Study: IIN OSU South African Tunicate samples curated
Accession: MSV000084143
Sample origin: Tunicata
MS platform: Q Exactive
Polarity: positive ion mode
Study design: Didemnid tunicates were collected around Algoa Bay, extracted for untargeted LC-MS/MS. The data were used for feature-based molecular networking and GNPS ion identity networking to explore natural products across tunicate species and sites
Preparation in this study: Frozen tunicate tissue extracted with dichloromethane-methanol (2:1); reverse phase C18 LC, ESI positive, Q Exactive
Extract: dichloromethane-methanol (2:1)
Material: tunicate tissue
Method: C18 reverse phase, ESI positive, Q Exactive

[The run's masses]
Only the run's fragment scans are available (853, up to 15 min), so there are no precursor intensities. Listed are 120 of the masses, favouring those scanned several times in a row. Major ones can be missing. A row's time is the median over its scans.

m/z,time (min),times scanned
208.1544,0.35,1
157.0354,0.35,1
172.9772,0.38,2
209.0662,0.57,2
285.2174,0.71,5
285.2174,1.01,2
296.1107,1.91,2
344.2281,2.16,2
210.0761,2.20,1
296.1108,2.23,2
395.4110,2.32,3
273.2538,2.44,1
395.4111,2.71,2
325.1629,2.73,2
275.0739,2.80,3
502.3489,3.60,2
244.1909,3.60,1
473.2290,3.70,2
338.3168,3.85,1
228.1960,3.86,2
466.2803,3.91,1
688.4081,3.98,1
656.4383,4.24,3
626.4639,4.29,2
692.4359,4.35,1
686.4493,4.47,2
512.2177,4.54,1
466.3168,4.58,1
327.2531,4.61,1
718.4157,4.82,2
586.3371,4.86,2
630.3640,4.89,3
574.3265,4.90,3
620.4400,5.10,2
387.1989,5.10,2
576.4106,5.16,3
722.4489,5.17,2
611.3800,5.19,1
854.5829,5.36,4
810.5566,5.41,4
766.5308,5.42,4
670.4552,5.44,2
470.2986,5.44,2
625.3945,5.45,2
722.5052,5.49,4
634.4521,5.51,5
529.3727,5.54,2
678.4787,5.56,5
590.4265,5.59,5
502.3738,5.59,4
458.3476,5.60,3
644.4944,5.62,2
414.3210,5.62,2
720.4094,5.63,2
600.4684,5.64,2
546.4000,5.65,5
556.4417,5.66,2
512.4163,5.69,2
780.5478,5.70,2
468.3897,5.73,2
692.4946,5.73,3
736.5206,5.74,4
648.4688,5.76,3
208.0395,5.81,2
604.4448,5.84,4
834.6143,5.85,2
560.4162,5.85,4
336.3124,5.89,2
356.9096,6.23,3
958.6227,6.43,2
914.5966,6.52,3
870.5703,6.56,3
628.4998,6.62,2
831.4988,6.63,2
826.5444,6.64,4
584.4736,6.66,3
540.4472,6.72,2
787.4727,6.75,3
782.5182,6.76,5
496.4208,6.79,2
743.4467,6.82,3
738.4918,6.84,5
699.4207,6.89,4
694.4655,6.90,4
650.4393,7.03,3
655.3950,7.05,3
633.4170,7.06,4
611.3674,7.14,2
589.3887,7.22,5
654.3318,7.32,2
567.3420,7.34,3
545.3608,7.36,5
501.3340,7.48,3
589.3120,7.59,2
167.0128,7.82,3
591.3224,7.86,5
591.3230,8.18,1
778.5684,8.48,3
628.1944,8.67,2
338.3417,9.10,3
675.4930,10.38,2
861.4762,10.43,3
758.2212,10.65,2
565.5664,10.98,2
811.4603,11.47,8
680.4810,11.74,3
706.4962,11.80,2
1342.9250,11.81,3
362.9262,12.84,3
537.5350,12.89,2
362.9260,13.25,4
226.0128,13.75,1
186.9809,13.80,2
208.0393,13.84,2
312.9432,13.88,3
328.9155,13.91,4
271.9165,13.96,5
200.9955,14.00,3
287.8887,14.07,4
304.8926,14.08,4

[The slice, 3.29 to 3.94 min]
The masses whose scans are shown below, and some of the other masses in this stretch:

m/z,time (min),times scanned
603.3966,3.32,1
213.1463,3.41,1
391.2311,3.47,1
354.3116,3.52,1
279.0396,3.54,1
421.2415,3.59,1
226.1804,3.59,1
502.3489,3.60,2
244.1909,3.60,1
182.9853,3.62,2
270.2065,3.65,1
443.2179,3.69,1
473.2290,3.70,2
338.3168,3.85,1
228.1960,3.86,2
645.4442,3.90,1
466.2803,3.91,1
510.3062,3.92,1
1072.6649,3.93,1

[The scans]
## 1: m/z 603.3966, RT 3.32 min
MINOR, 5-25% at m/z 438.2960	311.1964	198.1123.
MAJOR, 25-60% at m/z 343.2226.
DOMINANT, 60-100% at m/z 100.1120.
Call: Fragments with one fitting formula: 100.1120 C6H14N+. Formula candidates: C29H55N4O9+ 0.36. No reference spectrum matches.

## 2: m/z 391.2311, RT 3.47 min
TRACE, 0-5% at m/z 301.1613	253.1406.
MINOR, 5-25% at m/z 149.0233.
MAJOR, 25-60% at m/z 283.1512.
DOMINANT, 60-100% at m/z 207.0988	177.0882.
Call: Level 2: Hexa(methoxymethyl)melamine | C15H30N6O6 | [M+H]+ | COCN(COC)c1nc(N(COC)COC)nc(N(COC)COC)n1 Isomers are not excluded. Belongs to Organic nitrogen compounds / Organonitrogen compounds.

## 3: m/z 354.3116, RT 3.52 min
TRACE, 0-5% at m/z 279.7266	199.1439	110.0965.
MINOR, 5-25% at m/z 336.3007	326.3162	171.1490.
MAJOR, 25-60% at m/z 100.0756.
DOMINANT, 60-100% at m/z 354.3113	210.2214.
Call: Assigned ions: 210.2214 C14H28N+, 100.0756 C5H10NO+. Best ion formula, uncertain: C20H40N3O2+. Confidence 0.83.

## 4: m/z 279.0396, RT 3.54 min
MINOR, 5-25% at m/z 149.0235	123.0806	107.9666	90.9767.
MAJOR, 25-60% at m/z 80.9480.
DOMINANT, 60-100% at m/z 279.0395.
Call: Likely inorganic or metal-containing ion. Confidence 0.80.

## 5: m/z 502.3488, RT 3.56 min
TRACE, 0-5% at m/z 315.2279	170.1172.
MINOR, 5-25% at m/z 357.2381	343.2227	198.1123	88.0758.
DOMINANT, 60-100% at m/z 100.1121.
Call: Assigned ions: 343.2227 C17H31N2O5+, 198.1123 C10H16NO3+, 100.1121 C6H14N+. C25H48N3O7+; most likely C25H47N3O7 as [M+H]+. No structure assigned. Confidence 0.91.

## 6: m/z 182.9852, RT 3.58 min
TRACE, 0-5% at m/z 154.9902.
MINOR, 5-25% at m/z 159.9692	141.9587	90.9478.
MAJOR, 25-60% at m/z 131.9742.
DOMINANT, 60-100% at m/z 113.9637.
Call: Likely inorganic or metal-containing ion. Confidence 0.80.

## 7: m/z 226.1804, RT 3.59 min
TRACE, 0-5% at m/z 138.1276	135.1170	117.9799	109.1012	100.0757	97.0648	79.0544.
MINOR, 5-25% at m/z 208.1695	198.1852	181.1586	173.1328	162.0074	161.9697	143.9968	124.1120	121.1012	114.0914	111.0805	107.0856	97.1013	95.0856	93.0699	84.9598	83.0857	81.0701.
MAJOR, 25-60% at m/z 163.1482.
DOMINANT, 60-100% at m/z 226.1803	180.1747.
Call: Fragment formulas: 180.1747 C12H22N+, 163.1482 C12H19+. Ion formula C13H24NO2+; adduct and structure open. Confidence 1.00.

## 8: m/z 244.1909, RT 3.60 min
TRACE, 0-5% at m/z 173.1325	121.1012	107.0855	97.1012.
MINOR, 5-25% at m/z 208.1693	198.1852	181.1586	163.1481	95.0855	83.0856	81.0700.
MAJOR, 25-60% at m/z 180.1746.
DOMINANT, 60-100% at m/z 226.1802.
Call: C13H26NO3+; most likely C13H25NO3 as [M+H]+. No structure assigned. Confidence 0.99. Class: Fatty Acyls.
Structure candidates for C13H25NO3 [M+H]+, most likely first:
0.21 13-amino-13-oxotridecanoic acid, NC(=O)CCCCCCCCCCCC(=O)O (in silico)
0.79 something else

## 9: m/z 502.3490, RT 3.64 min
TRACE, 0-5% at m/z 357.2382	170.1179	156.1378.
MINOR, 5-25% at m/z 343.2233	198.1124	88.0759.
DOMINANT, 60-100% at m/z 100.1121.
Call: Assigned ions: 343.2233 C17H31N2O5+, 100.1121 C6H14N+. C25H48N3O7+; most likely C25H47N3O7 as [M+H]+. No structure assigned. Confidence 0.91.

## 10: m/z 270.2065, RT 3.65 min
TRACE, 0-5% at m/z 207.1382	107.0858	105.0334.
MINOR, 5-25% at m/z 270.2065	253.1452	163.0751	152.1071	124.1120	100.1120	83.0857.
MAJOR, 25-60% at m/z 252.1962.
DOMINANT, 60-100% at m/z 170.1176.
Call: C15H28NO3+; most likely C15H27NO3 as [M+H]+. No structure assigned. Confidence 0.97.

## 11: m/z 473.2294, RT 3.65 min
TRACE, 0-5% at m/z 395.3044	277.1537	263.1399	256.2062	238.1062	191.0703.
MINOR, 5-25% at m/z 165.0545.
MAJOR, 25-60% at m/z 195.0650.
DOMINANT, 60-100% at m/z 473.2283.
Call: Ion formula C25H33N2O7+; adduct and structure open. Confidence 0.95.

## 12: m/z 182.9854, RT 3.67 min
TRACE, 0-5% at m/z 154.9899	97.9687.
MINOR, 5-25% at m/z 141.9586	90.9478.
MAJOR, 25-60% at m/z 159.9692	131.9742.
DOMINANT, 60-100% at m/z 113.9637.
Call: Likely inorganic or metal-containing ion. Confidence 0.80.

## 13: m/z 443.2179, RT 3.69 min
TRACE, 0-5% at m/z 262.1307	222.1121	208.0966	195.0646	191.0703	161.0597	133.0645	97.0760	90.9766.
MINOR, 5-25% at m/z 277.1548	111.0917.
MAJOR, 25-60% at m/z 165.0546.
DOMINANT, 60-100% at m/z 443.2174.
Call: Ion formula C24H31N2O6+; adduct and structure open. Confidence 0.99. Class: Benzodioxoles.

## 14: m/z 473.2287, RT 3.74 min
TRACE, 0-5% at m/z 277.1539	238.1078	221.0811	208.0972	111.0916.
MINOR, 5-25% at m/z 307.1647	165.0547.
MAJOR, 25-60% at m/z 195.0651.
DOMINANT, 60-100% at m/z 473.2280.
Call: Assigned ions: 307.1647 C16H23N2O4+, 195.0651 C10H11O4+, 165.0547 C9H9O3+. C25H33N2O7+; most likely C25H32N2O7 as [M+H]+. No structure assigned. Confidence 0.70.

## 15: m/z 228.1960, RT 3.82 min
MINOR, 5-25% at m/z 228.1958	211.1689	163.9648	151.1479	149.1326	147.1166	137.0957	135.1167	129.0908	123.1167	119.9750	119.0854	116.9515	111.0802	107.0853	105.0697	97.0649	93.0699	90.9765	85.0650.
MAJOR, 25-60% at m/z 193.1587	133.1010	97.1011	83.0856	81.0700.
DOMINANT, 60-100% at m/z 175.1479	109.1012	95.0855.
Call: Ion formula C13H26NO2+; adduct and structure open. Confidence 1.00. Class: Fatty Acyls.

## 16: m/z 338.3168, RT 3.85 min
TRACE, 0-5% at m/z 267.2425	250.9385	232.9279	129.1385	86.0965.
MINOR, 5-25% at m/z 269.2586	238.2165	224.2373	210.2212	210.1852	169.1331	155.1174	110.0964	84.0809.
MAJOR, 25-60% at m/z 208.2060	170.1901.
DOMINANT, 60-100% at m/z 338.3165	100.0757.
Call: Best ion formula, uncertain: C20H40N3O+. Confidence 0.61.

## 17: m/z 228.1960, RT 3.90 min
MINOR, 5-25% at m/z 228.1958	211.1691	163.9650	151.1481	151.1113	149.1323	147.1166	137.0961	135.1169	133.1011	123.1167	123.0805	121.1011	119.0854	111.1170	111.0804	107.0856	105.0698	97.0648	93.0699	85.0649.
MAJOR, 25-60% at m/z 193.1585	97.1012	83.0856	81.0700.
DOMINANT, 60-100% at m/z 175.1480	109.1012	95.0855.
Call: Ion formula C13H26NO2+; adduct and structure open. Confidence 1.00. Class: Fatty Acyls.

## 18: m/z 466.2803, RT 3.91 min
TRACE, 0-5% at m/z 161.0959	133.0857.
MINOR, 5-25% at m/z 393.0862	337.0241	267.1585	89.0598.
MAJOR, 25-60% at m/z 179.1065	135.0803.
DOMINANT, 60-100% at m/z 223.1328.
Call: C25H40NO7+; most likely C25H36O7 as [M+NH4]+. No structure assigned. Confidence 0.99. Class: Benzene and substituted derivatives.
Structure candidates for C25H36O7 [M+NH4]+, most likely first:
0.21 CC(C)(c1ccc(OCCOCCO)cc1)c1ccc(OCCOCCOCCO)cc1 (in silico)
0.79 something else

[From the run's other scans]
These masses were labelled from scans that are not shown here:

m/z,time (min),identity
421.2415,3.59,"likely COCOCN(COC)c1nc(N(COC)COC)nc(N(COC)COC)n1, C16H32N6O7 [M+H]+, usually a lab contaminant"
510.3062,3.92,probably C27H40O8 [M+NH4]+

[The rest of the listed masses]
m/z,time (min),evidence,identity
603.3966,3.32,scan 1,not assigned
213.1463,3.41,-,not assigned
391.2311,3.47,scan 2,"putatively Hexa(methoxymethyl)melamine, C15H30N6O6 [M+H]+, usually a lab contaminant"
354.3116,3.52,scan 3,tentatively C20H40N3O2+
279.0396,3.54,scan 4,probably an inorganic or metal-containing ion
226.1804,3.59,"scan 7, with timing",probably [M+H-H2O]+ of the molecule that gives 244.1909 (C13H25NO3)
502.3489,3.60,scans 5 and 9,probably C25H47N3O7 [M+H]+
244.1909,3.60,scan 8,probably C13H25NO3 [M+H]+
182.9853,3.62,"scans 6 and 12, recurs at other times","probably an inorganic or metal-containing ion (perhaps background, or a peak's tail)"
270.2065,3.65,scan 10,probably C15H27NO3 [M+H]+
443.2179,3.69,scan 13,C24H31N2O6+
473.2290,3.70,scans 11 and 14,probably C25H32N2O7 [M+H]+
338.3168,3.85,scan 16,tentatively C20H40N3O+
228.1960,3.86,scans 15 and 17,C13H26NO2+
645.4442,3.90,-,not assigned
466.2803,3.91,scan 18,probably C25H36O7 [M+NH4]+
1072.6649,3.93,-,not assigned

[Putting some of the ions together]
- At 3.60 min, 2 masses probably come from one molecule, C13H25NO3: 244.1909 [M+H]+ and 226.1804 [M+H-H2O]+.